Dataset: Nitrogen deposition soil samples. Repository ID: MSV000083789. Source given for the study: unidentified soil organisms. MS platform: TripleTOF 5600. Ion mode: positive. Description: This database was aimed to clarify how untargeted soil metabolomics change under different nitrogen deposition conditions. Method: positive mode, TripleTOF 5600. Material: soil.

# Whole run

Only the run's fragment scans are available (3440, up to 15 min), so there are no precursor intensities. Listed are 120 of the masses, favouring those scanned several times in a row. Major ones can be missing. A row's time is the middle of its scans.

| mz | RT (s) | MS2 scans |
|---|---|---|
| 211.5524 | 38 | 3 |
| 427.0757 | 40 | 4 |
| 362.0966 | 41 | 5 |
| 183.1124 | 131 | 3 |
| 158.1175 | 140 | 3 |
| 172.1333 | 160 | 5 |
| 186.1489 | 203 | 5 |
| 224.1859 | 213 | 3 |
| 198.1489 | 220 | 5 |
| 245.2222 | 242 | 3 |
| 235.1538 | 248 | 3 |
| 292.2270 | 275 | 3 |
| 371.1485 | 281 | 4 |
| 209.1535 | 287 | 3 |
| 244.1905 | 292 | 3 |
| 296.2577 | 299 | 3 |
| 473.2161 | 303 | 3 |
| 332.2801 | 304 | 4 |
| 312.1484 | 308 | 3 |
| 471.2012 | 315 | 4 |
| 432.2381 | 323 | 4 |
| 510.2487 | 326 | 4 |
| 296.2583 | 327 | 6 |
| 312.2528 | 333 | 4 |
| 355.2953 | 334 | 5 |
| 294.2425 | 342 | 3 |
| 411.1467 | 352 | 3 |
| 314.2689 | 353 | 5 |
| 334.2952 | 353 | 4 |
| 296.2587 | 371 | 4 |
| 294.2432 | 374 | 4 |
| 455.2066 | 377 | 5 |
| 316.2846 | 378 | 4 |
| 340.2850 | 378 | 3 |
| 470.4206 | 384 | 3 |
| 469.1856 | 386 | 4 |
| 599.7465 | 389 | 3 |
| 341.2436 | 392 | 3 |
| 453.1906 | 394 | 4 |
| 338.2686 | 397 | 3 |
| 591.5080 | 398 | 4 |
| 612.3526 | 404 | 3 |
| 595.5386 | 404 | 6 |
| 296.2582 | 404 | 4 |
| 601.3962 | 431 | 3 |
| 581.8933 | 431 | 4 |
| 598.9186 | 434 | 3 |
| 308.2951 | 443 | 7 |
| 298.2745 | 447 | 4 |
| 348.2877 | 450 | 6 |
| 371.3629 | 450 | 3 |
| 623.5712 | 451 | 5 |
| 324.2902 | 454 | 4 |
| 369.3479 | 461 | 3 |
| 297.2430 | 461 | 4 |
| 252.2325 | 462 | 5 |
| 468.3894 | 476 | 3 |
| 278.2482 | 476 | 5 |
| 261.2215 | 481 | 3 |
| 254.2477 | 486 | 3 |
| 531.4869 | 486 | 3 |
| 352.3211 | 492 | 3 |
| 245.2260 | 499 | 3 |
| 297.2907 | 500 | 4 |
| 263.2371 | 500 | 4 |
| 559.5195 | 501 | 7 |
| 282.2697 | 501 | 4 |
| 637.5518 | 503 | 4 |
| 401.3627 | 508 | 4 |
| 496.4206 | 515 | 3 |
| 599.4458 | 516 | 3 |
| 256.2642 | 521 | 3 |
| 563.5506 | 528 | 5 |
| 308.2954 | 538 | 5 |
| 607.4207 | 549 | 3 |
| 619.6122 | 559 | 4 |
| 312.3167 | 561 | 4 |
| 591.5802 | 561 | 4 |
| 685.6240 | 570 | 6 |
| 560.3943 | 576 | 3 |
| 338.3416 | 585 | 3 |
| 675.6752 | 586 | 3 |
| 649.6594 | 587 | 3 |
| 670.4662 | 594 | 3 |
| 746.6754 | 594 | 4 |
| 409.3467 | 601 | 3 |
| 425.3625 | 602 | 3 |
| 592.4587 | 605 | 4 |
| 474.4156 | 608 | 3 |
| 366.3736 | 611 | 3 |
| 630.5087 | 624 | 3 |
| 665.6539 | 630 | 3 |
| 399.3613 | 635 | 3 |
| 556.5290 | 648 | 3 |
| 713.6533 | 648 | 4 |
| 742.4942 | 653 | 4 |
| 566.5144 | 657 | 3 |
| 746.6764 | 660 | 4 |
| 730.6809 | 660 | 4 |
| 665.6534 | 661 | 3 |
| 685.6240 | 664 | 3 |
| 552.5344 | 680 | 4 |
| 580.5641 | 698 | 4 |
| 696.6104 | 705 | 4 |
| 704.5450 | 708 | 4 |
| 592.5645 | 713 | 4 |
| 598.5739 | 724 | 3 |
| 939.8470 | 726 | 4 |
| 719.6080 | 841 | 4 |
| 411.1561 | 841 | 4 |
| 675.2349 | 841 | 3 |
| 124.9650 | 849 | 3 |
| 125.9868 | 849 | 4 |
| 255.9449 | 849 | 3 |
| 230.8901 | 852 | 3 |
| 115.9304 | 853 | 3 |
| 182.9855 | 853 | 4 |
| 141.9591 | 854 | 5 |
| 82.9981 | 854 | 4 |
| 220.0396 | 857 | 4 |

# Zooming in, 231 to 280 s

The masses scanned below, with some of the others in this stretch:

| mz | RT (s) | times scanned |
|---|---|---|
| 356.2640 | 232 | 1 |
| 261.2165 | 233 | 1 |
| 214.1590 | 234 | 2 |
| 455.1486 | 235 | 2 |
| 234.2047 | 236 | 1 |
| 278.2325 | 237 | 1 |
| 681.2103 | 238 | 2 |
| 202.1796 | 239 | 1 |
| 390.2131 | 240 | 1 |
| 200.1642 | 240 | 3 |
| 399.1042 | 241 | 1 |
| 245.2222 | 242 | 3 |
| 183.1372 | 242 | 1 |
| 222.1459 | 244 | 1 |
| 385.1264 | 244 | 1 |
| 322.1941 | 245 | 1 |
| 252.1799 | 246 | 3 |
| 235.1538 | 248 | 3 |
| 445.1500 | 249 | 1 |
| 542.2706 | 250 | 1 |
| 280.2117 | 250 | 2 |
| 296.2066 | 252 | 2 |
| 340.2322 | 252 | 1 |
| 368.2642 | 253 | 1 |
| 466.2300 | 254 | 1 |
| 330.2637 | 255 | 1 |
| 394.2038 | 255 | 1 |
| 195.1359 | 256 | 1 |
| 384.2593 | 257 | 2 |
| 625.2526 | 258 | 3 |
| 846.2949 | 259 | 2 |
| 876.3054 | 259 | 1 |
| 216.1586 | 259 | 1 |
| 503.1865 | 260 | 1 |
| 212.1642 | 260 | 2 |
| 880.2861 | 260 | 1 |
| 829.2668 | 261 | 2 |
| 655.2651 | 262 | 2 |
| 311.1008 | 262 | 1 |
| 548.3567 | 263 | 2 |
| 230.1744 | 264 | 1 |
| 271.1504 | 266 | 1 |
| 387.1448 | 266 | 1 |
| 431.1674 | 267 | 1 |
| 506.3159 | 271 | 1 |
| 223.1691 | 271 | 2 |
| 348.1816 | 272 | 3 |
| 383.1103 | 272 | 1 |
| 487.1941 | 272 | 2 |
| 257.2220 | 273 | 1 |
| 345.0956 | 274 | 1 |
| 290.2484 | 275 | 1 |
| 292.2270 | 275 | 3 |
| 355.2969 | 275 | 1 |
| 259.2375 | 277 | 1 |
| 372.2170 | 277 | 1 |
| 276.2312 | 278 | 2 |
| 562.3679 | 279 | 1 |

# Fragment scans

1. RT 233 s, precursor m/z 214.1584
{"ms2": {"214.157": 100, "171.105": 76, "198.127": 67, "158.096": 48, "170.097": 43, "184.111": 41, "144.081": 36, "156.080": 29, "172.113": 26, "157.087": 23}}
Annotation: Losses from the precursor: C3H6 to 172.113, C4H8 to 158.096. Formula candidates: C15H20N+, score 0.87. The first would be C15H19N as [M+H]+. If C15H20N+: peaks explained: 198.127 C14H16N+, 184.111 C13H14N+, 172.113 C12H14N+, 170.097 C12H12N+, 158.096 C11H12N+, 156.080 C11H10N+, 144.081 C10H10N+. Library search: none.

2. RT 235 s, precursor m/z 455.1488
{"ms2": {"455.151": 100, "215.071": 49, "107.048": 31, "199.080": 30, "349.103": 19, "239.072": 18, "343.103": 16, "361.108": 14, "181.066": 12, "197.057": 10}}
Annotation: [M+H]+ of C28H22O6; a weak lead is epsilon-viniferin, Oc1ccc(C=Cc2cc(O)cc3c2C(c2cc(O)cc(O)c2)C(c2ccc(O)cc2)O3)cc1 or something close to it. This scan alone may not settle the call.
Chance of each structure for C28H22O6 [M+H]+: 23% epsilon-viniferin, Oc1ccc(C=Cc2cc(O)cc3c2C(c2cc(O)cc(O)c2)C(c2ccc(O)cc2)O3)cc1; 13% Oc1ccc(C2Oc3cc(O)cc(C=Cc4ccccc4O)c3C2c2cc(O)cc(O)c2)cc1; 12% delta-viniferin, Oc1ccc(C2Oc3ccc(C=Cc4cc(O)cc(O)c4)cc3C2c2cc(O)cc(O)c2)cc1; 9% Pallidol, Oc1ccc(C2c3c(O)cc(O)cc3C3C(c4ccc(O)cc4)c4c(O)cc(O)cc4C23)cc1; 4% Oc1ccc(C=Cc2cc(O)cc3c2C(c2ccc(O)cc2)C(c2cc(O)cc(O)c2)O3)cc1; 39% other
Annotated peaks: m/z 455.151 C28H23O6+ (precursor); m/z 361.108 C22H17O5+ loss of C6H6O; m/z 239.072 C15H11O3+; m/z 215.071 C13H11O3+; m/z 181.066 C13H9O+; m/z 107.048 C7H7O+

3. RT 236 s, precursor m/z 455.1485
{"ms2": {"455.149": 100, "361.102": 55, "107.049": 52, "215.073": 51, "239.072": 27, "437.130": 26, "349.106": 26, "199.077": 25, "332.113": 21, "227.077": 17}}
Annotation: The ion is C28H23O6+.

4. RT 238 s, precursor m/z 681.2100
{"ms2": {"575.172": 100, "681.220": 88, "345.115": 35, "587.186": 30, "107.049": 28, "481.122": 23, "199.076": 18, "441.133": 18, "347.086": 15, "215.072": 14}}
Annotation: Ion C42H33O9+, likely [M+H]+ of C42H32O9; structure open. Class: 2-arylbenzofuran flavonoids.
Chance of each structure for C42H32O9 [M+H]+: 20% Miyabenol C, Oc1ccc(C=Cc2cc(O)cc3c2C(c2cc(O)cc4c2C(c2cc(O)cc(O)c2)C(c2ccc(O)cc2)O4)C(c2ccc(O)cc2)O3)cc1; 80% other
Annotated peaks: m/z 681.220 C42H33O9+ (precursor); m/z 587.186 C40H27O5+ loss of C2H6O4; m/z 575.172 C35H27O8+; m/z 441.133 C27H21O6+; m/z 215.072 C13H11O3+; m/z 199.076 C13H11O2+; m/z 107.049 C7H7O+

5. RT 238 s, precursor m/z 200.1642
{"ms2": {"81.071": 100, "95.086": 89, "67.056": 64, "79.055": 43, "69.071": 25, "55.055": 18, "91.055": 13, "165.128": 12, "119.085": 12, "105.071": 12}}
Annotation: The ion is C11H22NO2+.
Annotated peaks: m/z 165.128 C11H17O+ loss of H2O + NH3; m/z 119.085 C9H11+; m/z 105.071 C8H9+; m/z 95.086 C7H11+; m/z 91.055 C7H7+; m/z 81.071 C6H9+; m/z 79.055 C6H7+; m/z 69.071 C5H9+; m/z 55.055 C4H7+

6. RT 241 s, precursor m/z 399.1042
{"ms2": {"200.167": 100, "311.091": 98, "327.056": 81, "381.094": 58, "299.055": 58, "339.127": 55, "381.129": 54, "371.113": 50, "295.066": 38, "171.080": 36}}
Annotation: Losses from the precursor: H2O to 381.094. Formula: undetermined. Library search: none.

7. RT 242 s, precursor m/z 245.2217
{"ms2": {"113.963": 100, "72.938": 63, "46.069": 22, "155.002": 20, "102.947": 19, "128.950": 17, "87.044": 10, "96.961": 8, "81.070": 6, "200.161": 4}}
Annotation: Fragments with one fitting formula: 87.044 C4H7O2+. Formula: undetermined. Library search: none.

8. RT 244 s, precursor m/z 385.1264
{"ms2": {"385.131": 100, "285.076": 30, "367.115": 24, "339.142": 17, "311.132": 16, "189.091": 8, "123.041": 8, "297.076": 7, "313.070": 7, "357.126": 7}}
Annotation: Losses from the precursor: H2O to 367.115. Formula: undetermined. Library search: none.

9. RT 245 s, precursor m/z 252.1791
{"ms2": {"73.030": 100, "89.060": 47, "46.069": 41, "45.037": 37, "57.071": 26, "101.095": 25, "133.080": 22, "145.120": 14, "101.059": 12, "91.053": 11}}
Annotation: Ion formula probably C11H26NO5+. This ion alone may not settle the call.
Annotated peaks: m/z 101.059 C5H9O2+; m/z 91.053 C7H7+; m/z 89.060 C4H9O2+; m/z 73.030 C3H5O2+; m/z 57.071 C4H9+

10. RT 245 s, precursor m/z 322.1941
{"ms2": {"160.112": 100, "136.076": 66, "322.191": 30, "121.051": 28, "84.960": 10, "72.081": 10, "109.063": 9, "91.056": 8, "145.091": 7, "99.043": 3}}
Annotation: The ion is C20H24N3O+.
Annotated peaks: m/z 322.191 C20H24N3O+ (precursor); m/z 160.112 C11H14N+; m/z 136.076 C8H10NO+; m/z 72.081 C4H10N+

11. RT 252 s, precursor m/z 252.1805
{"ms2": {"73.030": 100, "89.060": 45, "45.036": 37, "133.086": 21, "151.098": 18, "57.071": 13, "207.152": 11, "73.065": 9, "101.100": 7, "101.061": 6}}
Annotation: [M+NH4]+ of C11H22O5; a weak lead is 2-[2-(2-butoxyethoxy)ethoxy]ethyl formate, CCCCOCCOCCOCCOC=O or something close to it. Class: Carboxylic acids and derivatives.
Chance of each structure for C11H22O5 [M+NH4]+: 42% 2-[2-(2-butoxyethoxy)ethoxy]ethyl formate, CCCCOCCOCCOCCOC=O; 58% other
Annotated peaks: m/z 151.098 C6H15O4+; m/z 133.086 C6H13O3+; m/z 101.061 C5H9O2+; m/z 89.060 C4H9O2+; m/z 73.065 C4H9O+; m/z 73.030 C3H5O2+; m/z 57.071 C4H9+

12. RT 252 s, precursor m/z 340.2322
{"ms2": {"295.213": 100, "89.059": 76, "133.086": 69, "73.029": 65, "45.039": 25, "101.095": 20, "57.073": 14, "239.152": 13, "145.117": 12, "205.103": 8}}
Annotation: Ion C15H34NO7+, likely [M+NH4]+ of C15H30O7; structure open.
Chance of each structure for C15H30O7 [M+NH4]+: 23% CCCCOCCOCCOCCOCCOCCOC=O (in silico); 77% other
Annotated peaks: m/z 295.213 C14H31O6+ loss of CH3NO; m/z 133.086 C6H13O3+; m/z 89.059 C4H9O2+; m/z 73.029 C3H5O2+

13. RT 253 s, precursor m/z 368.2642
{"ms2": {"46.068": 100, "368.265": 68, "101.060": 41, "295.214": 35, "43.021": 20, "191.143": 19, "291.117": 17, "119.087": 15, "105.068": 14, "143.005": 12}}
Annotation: Ion formula probably C17H38NO7+. The call may need more than this one scan.

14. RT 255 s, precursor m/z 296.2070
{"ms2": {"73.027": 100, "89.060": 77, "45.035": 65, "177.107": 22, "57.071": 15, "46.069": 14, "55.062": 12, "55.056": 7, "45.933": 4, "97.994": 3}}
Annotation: Ion C13H30NO6+, likely [M+NH4]+ of C13H26O6; structure open.
Chance of each structure for C13H26O6 [M+NH4]+: 22% CCCCOCCOCCOCCOCCOC=O (in silico); 78% other
Annotated peaks: m/z 89.060 C4H9O2+; m/z 73.027 C3H5O2+; m/z 57.071 C4H9+; m/z 55.056 C4H7+; m/z 45.035 C2H5O+

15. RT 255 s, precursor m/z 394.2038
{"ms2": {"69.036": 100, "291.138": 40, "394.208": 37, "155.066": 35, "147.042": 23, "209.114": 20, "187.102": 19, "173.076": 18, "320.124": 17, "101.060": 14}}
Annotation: The ion is C17H32NO9+. This scan alone may not settle the call. Some main peaks are unassigned, so the spectrum may be mixed.

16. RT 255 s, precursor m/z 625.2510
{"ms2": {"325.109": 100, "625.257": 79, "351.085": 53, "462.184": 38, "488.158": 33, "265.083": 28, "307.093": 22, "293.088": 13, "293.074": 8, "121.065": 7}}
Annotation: [M+H]+ of C36H36N2O8; probably Grossamide or its isomer, COc1cc(C2Oc3c(OC)cc(C=CC(=O)NCCc4ccc(O)cc4)cc3C2C(=O)NCCc2ccc(O)cc2)ccc1O or a near isomer.
Chance of each structure for C36H36N2O8 [M+H]+: 49% Grossamide or its isomer, COc1cc(C2Oc3c(OC)cc(C=CC(=O)NCCc4ccc(O)cc4)cc3C2C(=O)NCCc2ccc(O)cc2)ccc1O; 3% COc1cc(C=C(Oc2ccc(C=CC(=O)NCCc3ccc(O)cc3)cc2OC)C(=O)NCCc2ccc(O)cc2)ccc1O; 48% other
Annotated peaks: m/z 625.257 C36H37N2O8+ (precursor); m/z 462.184 C34H24NO+; m/z 325.109 C19H17O5+; m/z 307.093 C14H15N2O6+; m/z 265.083 C12H13N2O5+; m/z 121.065 C8H9O+

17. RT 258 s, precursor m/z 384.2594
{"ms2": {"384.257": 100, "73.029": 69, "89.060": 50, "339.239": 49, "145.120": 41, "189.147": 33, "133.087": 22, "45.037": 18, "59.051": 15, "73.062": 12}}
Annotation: Ion formula probably C17H38NO8+. This scan alone may not settle the call.
Chance of each structure for C17H34O8 [M+NH4]+: 29% CC(C)(C)OC(=O)CCOCCOCCOCCOCCOCCO; 71% other
Annotated peaks: m/z 384.257 C17H38NO8+ (precursor); m/z 339.239 C16H35O7+ loss of CH3NO; m/z 133.087 C6H13O3+; m/z 89.060 C4H9O2+; m/z 73.029 C3H5O2+; m/z 59.051 C3H7O+

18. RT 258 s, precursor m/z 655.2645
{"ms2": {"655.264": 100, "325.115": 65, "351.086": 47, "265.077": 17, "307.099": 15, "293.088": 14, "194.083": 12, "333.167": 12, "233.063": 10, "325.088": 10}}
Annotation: Ion C37H39N2O9+, likely [M+H]+ of C37H38N2O9; structure open. This scan alone may not settle the call.
Chance of each structure for C37H38N2O9 [M+H]+: 7% COc1cc(C2Oc3c(OC)cc(C=CC(=O)NCCC(O)c4ccc(O)cc4)cc3C2C(=O)NCCc2ccc(O)cc2)ccc1O (in silico); 3% COc1ccc(CCNC(=O)C2c3cc(C=CC(=O)NCCc4ccc(O)cc4)cc(O)c3OC2c2ccc(OC)c(OC)c2)cc1O (in silico); 90% other
Annotated peaks: m/z 655.264 C37H39N2O9+ (precursor); m/z 351.086 C20H15O6+; m/z 325.088 C22H13O3+; m/z 293.088 C11H17O9+; m/z 233.063 C4H13N2O9+

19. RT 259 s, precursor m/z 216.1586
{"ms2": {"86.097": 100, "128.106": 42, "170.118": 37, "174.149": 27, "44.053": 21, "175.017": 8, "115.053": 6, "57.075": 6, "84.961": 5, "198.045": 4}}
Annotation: Ethyl 3-(N-butylacetamido)propionate, CCCCN(CCC(=O)OCC)C(C)=O; C11H21NO3, [M+H]+. No standard was run.
Chance of each structure for C11H21NO3 [M+H]+: 93% Ethyl 3-(N-butylacetamido)propionate, CCCCN(CCC(=O)OCC)C(C)=O; 7% other
Annotated peaks: m/z 174.149 C9H20NO2+ loss of C2H2O; m/z 170.118 C9H16NO2+ loss of C2H6O; m/z 128.106 C7H14NO+ (piece *CN(CCCC)C(C)=O); m/z 115.053 C9H7+; m/z 86.097 C5H12N+

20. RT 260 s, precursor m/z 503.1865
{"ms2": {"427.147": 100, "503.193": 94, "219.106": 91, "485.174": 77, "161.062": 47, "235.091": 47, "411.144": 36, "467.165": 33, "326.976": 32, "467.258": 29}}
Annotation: Losses from the precursor: H2O to 485.174, 2 H2O to 467.165. Formula: undetermined. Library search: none.

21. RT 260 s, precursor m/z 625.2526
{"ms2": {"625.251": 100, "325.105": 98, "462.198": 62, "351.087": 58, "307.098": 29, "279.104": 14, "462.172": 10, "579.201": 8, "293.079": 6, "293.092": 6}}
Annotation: [M+H]+ of C36H36N2O8; probably Grossamide or its isomer, COc1cc(C2Oc3c(OC)cc(C=CC(=O)NCCc4ccc(O)cc4)cc3C2C(=O)NCCc2ccc(O)cc2)ccc1O or a near isomer.
Chance of each structure for C36H36N2O8 [M+H]+: 26% Grossamide or its isomer, COc1cc(C2Oc3c(OC)cc(C=CC(=O)NCCc4ccc(O)cc4)cc3C2C(=O)NCCc2ccc(O)cc2)ccc1O; 3% COc1cc(O)cc(C2Oc3c(OC)cc(C=CC(=O)NCCc4ccc(O)cc4)cc3C2C(=O)NCCc2ccc(O)cc2)c1; 71% other
Annotated peaks: m/z 625.251 C36H37N2O8+ (precursor); m/z 579.201 C35H31O8+ loss of CH6N2; m/z 462.172 C30H24NO4+; m/z 351.087 C20H15O6+; m/z 307.098 C19H15O4+; m/z 293.092 C17H13N2O3+

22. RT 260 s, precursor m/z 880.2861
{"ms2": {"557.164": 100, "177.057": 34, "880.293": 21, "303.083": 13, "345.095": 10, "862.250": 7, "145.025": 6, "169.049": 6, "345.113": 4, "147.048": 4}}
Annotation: The ion is C40H50NO21+.
Annotated peaks: m/z 880.293 C40H50NO21+ (precursor); m/z 557.164 C28H29O12+; m/z 345.113 C22H17O4+; m/z 345.095 C18H17O7+; m/z 169.049 C8H9O4+

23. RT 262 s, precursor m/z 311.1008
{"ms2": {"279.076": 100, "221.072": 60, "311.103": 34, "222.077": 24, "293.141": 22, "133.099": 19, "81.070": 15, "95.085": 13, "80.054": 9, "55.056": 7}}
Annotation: Losses from the precursor: CH4O to 279.076. Fragments with one fitting formula: 81.070 C6H9+. Formula: undetermined. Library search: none.

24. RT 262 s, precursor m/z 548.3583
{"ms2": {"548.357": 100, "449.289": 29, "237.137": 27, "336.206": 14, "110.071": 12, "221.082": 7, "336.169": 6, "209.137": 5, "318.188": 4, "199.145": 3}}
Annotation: Ion C27H46N7O5+, likely [M+H]+ of C27H45N7O5; structure open. This scan alone may not settle the call.
Annotated peaks: m/z 548.357 C27H46N7O5+ (precursor); m/z 449.289 C22H37N6O4+ loss of C5H9NO; m/z 336.206 C16H26N5O3+; m/z 336.169 C15H22N5O4+; m/z 318.188 C11H24N7O4+; m/z 237.137 C16H17N2+; m/z 199.145 C10H19N2O2+; m/z 110.071 C5H8N3+

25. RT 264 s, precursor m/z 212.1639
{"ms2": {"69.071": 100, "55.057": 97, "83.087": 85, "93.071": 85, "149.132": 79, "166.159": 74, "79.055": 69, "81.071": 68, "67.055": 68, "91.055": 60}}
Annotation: The ion is C12H22NO2+.
Chance of each structure: 6% 12-amino-12-oxododecanoic acid, NC(=O)CCCCCCCCCCC(=O)O as [M+H-H2O]+ (in silico); 6% azacyclotridecane-2,13-dione, O=C1CCCCCCCCCCC(=O)N1 as [M+H]+; 88% other
Annotated peaks: m/z 166.159 C11H20N+ loss of CH2O2; m/z 149.132 C11H17+ loss of CH5NO2; m/z 93.071 C7H9+; m/z 91.055 C7H7+; m/z 81.071 C6H9+; m/z 79.055 C6H7+; m/z 69.071 C5H9+; m/z 67.055 C5H7+

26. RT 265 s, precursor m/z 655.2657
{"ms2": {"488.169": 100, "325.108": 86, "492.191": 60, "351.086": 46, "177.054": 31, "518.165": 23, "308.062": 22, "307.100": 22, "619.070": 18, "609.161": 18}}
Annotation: Ion C37H39N2O9+, likely [M+H]+ of C37H38N2O9; structure open.
Chance of each structure for C37H38N2O9 [M+H]+: 12% COc1cc(CCNC(=O)C=Cc2cc(OC)c3c(c2)C(C(=O)NCCc2ccc(O)cc2)C(c2ccc(O)c(OC)c2)O3)ccc1O (in silico); 5% COc1cc(C=C(C(=O)NCCc2ccc(O)cc2)c2cc(C=CC(=O)NCCc3ccc(O)c(OC)c3)cc(OC)c2O)ccc1O (in silico); 83% other
Annotated peaks: m/z 488.169 C28H26NO7+; m/z 325.108 C19H17O5+; m/z 177.054 C10H9O3+

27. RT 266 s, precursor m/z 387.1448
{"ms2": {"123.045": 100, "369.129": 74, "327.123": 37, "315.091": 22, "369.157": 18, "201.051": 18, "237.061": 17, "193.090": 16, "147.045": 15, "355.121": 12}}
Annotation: Ion C21H23O7+, likely [M+H]+ of C21H22O7; structure open.

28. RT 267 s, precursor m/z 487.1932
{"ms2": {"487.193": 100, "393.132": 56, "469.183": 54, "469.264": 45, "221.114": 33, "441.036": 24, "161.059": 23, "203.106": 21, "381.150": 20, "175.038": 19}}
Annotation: Losses from the precursor: H2O to 469.183. Formula: undetermined. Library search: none.

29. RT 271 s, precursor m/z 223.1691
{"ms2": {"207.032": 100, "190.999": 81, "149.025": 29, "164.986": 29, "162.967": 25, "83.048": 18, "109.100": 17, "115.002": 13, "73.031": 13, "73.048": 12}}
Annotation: Ion C14H23O2+, likely [M+H]+ of C14H22O2; structure open. Some main peaks are unassigned, so the spectrum may be mixed.

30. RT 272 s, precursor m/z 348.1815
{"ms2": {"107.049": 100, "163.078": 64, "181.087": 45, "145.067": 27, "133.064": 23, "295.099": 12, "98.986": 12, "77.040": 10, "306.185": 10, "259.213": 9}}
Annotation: The ion is C19H26NO5+. This scan alone may not settle the call.
Annotated peaks: m/z 181.087 C10H13O3+; m/z 133.064 C9H9O+; m/z 107.049 C7H7O+

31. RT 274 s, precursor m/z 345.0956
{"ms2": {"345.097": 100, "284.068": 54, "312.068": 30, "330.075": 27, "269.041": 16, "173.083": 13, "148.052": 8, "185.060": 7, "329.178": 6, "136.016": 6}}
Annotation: Ion C18H17O7+, likely [M+H]+ of C18H16O7; structure open.
Chance of each structure for C18H16O7 [M+H]+: 25% Eupatorin, COc1ccc(-c2cc(=O)c3c(O)c(OC)c(OC)cc3o2)cc1O; 75% other
Annotated peaks: m/z 345.097 C18H17O7+ (precursor); m/z 185.060 C12H9O2+

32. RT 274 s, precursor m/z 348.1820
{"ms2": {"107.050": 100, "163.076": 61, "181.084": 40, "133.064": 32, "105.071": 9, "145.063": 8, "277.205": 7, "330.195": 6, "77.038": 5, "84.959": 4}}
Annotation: Ion C19H26NO5+, likely [M+NH4]+ of C19H22O5; structure open. Class: Benzene and substituted derivatives.
Chance of each structure for C19H22O5 [M+NH4]+: 59% OCC(O)COc1ccc(Cc2ccc(OCC3CO3)cc2)cc1; 41% other
Annotated peaks: m/z 181.084 C10H13O3+; m/z 163.076 C10H11O2+; m/z 133.064 C9H9O+; m/z 107.050 C7H7O+; m/z 105.071 C8H9+; m/z 77.038 C6H5+

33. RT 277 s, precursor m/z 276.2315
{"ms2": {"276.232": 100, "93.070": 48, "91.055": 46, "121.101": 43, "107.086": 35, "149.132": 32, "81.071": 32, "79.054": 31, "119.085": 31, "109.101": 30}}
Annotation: The ion is C18H30NO+.
Annotated peaks: m/z 276.232 C18H30NO+ (precursor); m/z 149.132 C11H17+; m/z 121.101 C9H13+; m/z 119.085 C9H11+; m/z 109.101 C8H13+; m/z 107.086 C8H11+; m/z 93.070 C7H9+; m/z 91.055 C7H7+; m/z 81.071 C6H9+; m/z 79.054 C6H7+

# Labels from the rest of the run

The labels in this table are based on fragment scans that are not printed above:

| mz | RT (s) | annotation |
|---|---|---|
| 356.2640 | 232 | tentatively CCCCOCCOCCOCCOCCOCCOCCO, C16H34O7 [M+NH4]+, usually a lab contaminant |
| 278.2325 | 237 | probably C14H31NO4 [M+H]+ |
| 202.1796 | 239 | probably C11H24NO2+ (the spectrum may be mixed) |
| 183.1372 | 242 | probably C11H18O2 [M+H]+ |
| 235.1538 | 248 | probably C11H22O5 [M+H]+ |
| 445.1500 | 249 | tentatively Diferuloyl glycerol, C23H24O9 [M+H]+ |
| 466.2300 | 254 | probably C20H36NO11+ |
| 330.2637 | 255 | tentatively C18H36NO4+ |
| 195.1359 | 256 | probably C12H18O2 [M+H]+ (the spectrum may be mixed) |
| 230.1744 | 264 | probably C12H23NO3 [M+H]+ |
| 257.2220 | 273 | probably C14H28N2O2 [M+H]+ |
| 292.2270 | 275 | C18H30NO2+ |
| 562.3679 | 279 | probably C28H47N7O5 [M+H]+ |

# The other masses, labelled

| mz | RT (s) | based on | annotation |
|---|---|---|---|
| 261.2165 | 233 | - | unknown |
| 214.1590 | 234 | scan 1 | unknown |
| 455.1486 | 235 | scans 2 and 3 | tentatively epsilon-viniferin or an isomer, C28H22O6 [M+H]+ |
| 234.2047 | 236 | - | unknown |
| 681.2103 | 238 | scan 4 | probably C42H32O9 [M+H]+ |
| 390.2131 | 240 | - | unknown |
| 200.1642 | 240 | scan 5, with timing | probably [M+NH4]+ of the molecule that gives 183.1372 (C11H18O2) |
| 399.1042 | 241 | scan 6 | unknown |
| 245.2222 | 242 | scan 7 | unknown |
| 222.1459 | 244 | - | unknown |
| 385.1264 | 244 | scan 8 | unknown |
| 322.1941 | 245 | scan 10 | C20H24N3O+ |
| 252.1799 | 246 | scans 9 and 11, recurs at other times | tentatively 2-[2-(2-butoxyethoxy)ethoxy]ethyl formate or an isomer, C11H22O5 [M+NH4]+, usually a lab contaminant (perhaps background, or a peak's tail) |
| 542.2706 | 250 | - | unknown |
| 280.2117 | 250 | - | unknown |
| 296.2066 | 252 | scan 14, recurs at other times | probably C13H26O6 [M+NH4]+ (perhaps background, or a peak's tail) |
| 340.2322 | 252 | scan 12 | probably C15H30O7 [M+NH4]+ |
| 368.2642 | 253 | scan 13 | tentatively C17H38NO7+ |
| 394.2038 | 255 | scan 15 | probably C17H32NO9+ (the spectrum may be mixed) |
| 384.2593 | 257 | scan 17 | tentatively C17H38NO8+ |
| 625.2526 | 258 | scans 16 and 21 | likely Grossamide or its isomer, C36H36N2O8 [M+H]+ |
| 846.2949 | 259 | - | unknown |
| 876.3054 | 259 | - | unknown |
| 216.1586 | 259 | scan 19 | Ethyl 3-(N-butylacetamido)propionate, C11H21NO3 [M+H]+ |
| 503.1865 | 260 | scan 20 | unknown |
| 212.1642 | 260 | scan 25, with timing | probably [M+H-H2O]+ of the molecule that gives 230.1744 (C12H23NO3) |
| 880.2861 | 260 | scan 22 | C40H50NO21+ |
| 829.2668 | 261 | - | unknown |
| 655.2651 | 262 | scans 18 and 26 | probably C37H38N2O9 [M+H]+ |
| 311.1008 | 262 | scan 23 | unknown |
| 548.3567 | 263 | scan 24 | probably C27H45N7O5 [M+H]+ |
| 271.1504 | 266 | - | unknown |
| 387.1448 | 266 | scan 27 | probably C21H22O7 [M+H]+ |
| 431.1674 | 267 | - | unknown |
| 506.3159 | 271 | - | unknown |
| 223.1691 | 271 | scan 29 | probably C14H22O2 [M+H]+ (the spectrum may be mixed) |
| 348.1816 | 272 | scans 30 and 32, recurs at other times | probably C19H22O5 [M+NH4]+ (perhaps background, or a peak's tail) |
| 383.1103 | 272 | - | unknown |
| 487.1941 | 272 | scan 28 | unknown |
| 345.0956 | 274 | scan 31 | probably C18H16O7 [M+H]+ |
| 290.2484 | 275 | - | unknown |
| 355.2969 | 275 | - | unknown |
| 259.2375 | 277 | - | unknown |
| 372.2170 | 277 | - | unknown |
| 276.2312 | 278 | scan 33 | C18H30NO+ |

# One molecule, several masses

- At 242 s, 2 masses probably come from one molecule, C11H18O2: 183.1372 [M+H]+ and 200.1642 [M+NH4]+.
- At 264 s, 2 masses probably come from one molecule, C12H23NO3: 230.1744 [M+H]+ and 212.1642 [M+H-H2O]+.